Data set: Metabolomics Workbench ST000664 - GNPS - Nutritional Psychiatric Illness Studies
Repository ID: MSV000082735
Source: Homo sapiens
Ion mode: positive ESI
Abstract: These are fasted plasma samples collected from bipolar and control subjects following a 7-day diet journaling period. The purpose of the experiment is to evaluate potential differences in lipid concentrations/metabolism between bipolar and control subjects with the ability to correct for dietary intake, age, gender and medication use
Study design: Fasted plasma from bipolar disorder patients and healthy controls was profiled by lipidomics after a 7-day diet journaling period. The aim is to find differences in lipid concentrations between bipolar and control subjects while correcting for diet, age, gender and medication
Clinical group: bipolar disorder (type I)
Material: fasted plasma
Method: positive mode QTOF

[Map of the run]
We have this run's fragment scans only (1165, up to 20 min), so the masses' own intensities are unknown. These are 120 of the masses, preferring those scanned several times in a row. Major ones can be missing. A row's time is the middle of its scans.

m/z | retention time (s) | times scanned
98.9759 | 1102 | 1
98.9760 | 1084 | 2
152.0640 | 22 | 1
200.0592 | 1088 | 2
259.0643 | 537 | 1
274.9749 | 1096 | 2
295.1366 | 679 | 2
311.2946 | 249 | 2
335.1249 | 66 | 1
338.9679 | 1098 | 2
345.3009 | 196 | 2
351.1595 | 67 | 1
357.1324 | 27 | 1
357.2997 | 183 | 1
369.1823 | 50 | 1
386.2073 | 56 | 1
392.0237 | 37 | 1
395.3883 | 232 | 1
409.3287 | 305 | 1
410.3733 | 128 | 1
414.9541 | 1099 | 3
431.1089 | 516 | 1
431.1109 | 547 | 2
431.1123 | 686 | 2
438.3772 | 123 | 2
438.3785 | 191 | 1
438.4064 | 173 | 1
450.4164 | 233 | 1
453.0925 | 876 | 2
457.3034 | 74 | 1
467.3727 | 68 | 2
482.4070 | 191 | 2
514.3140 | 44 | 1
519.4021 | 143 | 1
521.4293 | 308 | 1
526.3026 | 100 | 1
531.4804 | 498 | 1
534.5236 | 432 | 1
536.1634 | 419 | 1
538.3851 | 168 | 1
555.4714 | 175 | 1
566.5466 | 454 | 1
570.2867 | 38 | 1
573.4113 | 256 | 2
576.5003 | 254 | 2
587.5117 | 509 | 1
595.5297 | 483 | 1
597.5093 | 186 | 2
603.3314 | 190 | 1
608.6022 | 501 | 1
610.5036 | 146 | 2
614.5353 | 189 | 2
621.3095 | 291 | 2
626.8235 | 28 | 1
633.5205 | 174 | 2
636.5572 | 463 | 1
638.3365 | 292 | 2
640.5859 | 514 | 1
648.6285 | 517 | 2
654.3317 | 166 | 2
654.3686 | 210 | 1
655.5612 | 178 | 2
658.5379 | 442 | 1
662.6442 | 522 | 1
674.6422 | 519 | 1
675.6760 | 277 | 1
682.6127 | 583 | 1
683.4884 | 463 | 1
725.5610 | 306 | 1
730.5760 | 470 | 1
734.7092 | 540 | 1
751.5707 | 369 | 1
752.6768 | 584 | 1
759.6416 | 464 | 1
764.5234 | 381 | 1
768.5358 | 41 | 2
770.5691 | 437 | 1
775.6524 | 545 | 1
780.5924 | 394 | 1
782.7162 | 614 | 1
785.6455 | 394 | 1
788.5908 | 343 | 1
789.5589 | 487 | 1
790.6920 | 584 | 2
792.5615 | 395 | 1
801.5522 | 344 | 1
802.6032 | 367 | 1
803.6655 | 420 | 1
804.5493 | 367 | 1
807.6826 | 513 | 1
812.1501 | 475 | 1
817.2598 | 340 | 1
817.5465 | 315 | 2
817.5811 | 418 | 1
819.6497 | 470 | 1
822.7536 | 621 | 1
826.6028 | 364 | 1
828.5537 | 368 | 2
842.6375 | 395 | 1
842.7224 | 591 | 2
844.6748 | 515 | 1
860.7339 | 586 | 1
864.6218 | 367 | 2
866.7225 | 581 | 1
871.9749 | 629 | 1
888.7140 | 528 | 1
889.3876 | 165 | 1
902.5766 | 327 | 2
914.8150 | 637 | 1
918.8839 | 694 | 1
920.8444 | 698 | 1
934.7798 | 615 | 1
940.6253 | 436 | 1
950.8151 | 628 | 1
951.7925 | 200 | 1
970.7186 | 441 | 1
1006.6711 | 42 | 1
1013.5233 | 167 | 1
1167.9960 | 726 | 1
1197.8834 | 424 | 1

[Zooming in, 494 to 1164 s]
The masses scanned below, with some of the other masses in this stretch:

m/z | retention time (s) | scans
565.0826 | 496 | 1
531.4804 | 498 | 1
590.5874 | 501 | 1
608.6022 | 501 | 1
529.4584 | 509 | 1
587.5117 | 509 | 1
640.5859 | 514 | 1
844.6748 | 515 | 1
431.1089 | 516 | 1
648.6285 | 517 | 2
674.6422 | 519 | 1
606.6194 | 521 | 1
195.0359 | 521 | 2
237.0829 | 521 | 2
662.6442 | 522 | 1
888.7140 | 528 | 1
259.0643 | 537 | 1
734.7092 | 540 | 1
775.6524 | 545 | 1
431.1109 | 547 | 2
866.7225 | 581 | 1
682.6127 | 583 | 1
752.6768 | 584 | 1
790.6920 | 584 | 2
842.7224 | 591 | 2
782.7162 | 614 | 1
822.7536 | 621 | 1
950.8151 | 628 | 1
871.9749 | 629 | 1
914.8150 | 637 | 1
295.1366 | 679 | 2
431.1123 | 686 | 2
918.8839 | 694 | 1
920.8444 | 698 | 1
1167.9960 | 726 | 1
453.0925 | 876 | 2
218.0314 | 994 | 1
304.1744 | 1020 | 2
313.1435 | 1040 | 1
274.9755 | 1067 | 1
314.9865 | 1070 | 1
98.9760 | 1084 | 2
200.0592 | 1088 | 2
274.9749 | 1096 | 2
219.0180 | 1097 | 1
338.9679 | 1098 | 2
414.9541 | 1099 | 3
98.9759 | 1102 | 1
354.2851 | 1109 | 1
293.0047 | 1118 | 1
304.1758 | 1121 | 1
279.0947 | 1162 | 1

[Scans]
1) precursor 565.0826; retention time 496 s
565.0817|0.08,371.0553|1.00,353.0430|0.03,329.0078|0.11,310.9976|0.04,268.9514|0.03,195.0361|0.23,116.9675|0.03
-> Candidate ion formulas, none certain: C27H22N2O8PS+ 0.13. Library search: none.

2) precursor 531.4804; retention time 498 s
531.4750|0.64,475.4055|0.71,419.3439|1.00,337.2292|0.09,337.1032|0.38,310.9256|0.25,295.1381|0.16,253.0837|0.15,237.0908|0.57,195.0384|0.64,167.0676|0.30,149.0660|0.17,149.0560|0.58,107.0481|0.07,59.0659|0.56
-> Ion formula probably C35H63O3+. This scan alone may not settle the call.

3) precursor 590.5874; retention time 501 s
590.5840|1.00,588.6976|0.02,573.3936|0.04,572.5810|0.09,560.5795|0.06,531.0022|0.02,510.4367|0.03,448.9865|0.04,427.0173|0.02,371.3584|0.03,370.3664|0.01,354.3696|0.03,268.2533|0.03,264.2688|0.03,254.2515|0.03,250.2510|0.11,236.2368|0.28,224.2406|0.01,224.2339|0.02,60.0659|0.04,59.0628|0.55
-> Ion formula probably C39H76NO2+. This scan alone may not settle the call.

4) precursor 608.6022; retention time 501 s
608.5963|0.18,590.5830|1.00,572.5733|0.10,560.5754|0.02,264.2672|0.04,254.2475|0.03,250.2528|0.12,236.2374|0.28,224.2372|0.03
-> Ion formula C39H78NO3+; adduct and structure open.

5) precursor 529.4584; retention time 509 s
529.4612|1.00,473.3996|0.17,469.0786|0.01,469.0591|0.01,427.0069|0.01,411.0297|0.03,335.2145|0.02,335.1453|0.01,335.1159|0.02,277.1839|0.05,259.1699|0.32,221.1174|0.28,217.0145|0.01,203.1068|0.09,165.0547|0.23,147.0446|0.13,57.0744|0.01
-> [M+H]+ of C35H60O3; a weak lead is CCCCCCCCCCCCCCCCCCOC(=O)C=Cc1cc(C(C)(C)C)c(O)c(C(C)(C)C)c1 or something close to it.
Fragment ions:
529.4612 precursor
473.3996 C31H53O3+ (C4H8 lost)
259.1699 C17H23O2+
221.1174 C13H17O3+
203.1068 C13H15O2+
165.0547 C9H9O3+
147.0446 C9H7O2+

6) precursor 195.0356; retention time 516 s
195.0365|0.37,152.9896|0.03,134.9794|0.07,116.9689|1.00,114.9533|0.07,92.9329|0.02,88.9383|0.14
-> Likely inorganic or metal-containing ion.

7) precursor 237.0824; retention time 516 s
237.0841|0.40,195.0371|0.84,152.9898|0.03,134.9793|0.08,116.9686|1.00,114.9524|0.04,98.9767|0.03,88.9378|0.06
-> Likely inorganic or metal-containing ion.

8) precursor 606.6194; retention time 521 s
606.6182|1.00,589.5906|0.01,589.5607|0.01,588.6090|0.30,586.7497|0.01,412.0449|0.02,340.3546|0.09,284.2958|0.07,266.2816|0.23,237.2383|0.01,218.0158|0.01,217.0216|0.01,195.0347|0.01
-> A weak lead: Cer 40:0;O2, C40H81NO3, [M+H-H2O]+. Another ion of the same compound would help confirm this.
Fragment ions:
606.6182 precursor
588.6090 C40H78NO+ (H2O lost)
284.2958 C18H38NO+

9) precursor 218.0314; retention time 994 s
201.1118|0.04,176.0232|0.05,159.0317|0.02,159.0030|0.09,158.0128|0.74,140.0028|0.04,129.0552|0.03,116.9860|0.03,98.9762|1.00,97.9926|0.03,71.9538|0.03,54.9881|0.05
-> Reads as calcium adduct ion (CaC6H12NO5+).

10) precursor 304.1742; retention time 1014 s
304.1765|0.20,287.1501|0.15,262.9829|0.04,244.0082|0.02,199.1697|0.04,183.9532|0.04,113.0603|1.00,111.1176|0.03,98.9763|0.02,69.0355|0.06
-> [M+NH4]+ of C14H22O6, probably C=C(C)C(=O)OCCOCCOCCOC(=O)C(=C)C. Likely class: Carboxylic acids and derivatives.
Fragment ions:
304.1765 precursor
287.1501 C14H23O6+ (NH3 lost)
113.0603 C6H9O2+ (*CCOC(=O)C(=C)C)
Chance of each structure for C14H22O6 [M+NH4]+:
C=C(C)C(=O)OCCOCCOCCOC(=O)C(=C)C 79%
other 21%

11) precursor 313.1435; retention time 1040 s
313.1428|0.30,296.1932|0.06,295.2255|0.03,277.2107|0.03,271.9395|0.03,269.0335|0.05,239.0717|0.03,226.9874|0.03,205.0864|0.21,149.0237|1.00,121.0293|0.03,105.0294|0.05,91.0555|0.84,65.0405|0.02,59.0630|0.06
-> [M+H]+ of C19H20O4; probably Benzyl butyl phthalate, CCCCOC(=O)c1ccccc1C(=O)OCc1ccccc1 or a near isomer. Likely class: Benzene and substituted derivatives.
Fragment ions:
313.1428 precursor
205.0864 C12H13O3+ (C7H8O lost)
149.0237 C8H5O3+ (C11H16O lost)
91.0555 C7H7+
Chance of each structure for C19H20O4 [M+H]+:
Benzyl butyl phthalate, CCCCOC(=O)c1ccccc1C(=O)OCc1ccccc1 44%
other 56%

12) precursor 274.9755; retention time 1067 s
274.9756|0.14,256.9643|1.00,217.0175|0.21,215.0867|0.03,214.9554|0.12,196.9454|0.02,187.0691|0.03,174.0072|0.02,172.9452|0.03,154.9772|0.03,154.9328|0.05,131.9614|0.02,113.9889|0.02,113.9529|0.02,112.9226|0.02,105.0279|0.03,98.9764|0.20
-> Likely inorganic or metal-containing ion.

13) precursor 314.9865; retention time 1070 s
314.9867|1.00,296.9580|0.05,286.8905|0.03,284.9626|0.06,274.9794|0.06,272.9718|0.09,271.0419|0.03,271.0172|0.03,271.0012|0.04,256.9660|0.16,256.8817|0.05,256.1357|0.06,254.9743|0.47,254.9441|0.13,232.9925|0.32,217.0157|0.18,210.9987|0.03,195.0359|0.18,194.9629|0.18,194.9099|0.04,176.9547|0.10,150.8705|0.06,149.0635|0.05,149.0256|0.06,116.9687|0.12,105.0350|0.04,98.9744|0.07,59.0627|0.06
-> Likely inorganic or metal-containing ion. This scan alone may not settle the call.

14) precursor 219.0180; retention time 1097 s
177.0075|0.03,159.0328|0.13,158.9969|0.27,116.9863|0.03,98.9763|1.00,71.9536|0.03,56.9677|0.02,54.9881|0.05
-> Likely metal adduct ion.

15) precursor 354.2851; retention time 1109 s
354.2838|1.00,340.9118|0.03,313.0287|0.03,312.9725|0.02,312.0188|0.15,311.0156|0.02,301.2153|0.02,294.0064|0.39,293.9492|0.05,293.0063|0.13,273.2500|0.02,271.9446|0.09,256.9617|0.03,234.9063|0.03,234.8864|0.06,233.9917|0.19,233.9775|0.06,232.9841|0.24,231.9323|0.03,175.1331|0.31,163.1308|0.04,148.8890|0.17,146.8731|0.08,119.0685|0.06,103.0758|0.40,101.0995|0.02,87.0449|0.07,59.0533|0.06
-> C17H40NO6+; most likely C17H36O6 as [M+NH4]+. No structure assigned.

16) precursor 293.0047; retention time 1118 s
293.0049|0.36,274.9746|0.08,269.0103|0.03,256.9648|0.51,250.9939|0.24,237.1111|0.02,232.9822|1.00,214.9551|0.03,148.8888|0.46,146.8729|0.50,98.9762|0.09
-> Likely inorganic or metal-containing ion.

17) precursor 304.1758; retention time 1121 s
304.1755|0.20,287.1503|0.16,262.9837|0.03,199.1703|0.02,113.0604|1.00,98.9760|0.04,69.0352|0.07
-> [M+NH4]+ of C14H22O6, probably C=C(C)C(=O)OCCOCCOCCOC(=O)C(=C)C. Likely class: Carboxylic acids and derivatives.
Fragment ions:
304.1755 precursor
287.1503 C14H23O6+ (NH3 lost)
113.0604 C6H9O2+ (*CCOC(=O)C(=C)C)
Chance of each structure for C14H22O6 [M+NH4]+:
C=C(C)C(=O)OCCOCCOCCOC(=O)C(=C)C 79%
other 21%

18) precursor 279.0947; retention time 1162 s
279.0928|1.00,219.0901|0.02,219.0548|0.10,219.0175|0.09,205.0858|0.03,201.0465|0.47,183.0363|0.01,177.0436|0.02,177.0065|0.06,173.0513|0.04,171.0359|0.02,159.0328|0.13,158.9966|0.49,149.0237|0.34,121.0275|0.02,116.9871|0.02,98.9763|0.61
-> Ion formula C18H16OP+; adduct and structure open. Some main peaks are unassigned, so the spectrum may be mixed.

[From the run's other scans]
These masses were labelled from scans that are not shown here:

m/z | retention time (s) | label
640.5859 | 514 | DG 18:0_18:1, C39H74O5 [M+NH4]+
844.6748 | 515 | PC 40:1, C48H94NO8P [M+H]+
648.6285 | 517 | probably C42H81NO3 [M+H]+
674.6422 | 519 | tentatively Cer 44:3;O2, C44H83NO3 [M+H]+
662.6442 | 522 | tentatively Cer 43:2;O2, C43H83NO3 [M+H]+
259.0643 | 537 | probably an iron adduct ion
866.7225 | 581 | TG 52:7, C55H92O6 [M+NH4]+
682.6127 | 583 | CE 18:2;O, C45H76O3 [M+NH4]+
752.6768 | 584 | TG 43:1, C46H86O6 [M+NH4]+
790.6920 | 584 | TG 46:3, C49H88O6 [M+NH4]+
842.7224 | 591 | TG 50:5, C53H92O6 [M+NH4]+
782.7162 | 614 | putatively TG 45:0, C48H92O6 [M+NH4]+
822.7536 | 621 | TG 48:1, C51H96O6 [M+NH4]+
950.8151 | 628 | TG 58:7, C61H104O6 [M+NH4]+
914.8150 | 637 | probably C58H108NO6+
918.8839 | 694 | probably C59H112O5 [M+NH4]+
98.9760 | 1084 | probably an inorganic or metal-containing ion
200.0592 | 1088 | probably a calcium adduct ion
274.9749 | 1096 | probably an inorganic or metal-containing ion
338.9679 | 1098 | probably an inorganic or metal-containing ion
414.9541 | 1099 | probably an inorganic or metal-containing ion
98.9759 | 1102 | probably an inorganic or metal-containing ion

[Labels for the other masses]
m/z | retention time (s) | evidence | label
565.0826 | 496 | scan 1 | unassigned
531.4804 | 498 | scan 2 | tentatively C35H63O3+
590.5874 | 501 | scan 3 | tentatively C39H76NO2+
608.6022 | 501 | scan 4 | probably C39H78NO3+
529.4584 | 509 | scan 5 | tentatively CCCCCCCCCCCCCCCCCCOC(=O)C=Cc1cc(C(C)(C)C)c(O)c(C(C)(C)C)c1 or an isomer, C35H60O3 [M+H]+, usually a lab contaminant
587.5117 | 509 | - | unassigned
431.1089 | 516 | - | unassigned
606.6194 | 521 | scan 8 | tentatively Cer 40:0;O2, C40H81NO3 [M+H-H2O]+
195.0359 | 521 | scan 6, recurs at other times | probably an inorganic or metal-containing ion (perhaps background, or a peak's tail)
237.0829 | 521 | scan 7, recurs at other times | probably an inorganic or metal-containing ion (perhaps background, or a peak's tail)
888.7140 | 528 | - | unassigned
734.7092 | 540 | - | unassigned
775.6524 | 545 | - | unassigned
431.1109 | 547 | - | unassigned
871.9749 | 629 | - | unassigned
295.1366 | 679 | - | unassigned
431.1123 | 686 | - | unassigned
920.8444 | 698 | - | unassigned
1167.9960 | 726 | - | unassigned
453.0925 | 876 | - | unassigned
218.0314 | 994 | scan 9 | probably a calcium adduct ion
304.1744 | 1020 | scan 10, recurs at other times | likely C=C(C)C(=O)OCCOCCOCCOC(=O)C(=C)C, C14H22O6 [M+NH4]+, usually a lab contaminant (perhaps background, or a peak's tail)
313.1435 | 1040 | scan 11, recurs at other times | likely Benzyl butyl phthalate or an isomer, C19H20O4 [M+H]+, usually a lab contaminant (perhaps background, or a peak's tail)
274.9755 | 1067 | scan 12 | probably an inorganic or metal-containing ion
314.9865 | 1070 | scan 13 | probably an inorganic or metal-containing ion
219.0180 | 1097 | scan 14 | probably a metal adduct ion
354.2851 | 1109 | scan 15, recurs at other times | probably C17H36O6 [M+NH4]+ (perhaps background, or a peak's tail)
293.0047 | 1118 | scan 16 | probably an inorganic or metal-containing ion
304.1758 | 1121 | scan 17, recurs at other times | likely C=C(C)C(=O)OCCOCCOCCOC(=O)C(=C)C, C14H22O6 [M+NH4]+, usually a lab contaminant (perhaps background, or a peak's tail)
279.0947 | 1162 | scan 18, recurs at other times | probably C18H16OP+ (the spectrum may be mixed) (perhaps background, or a peak's tail)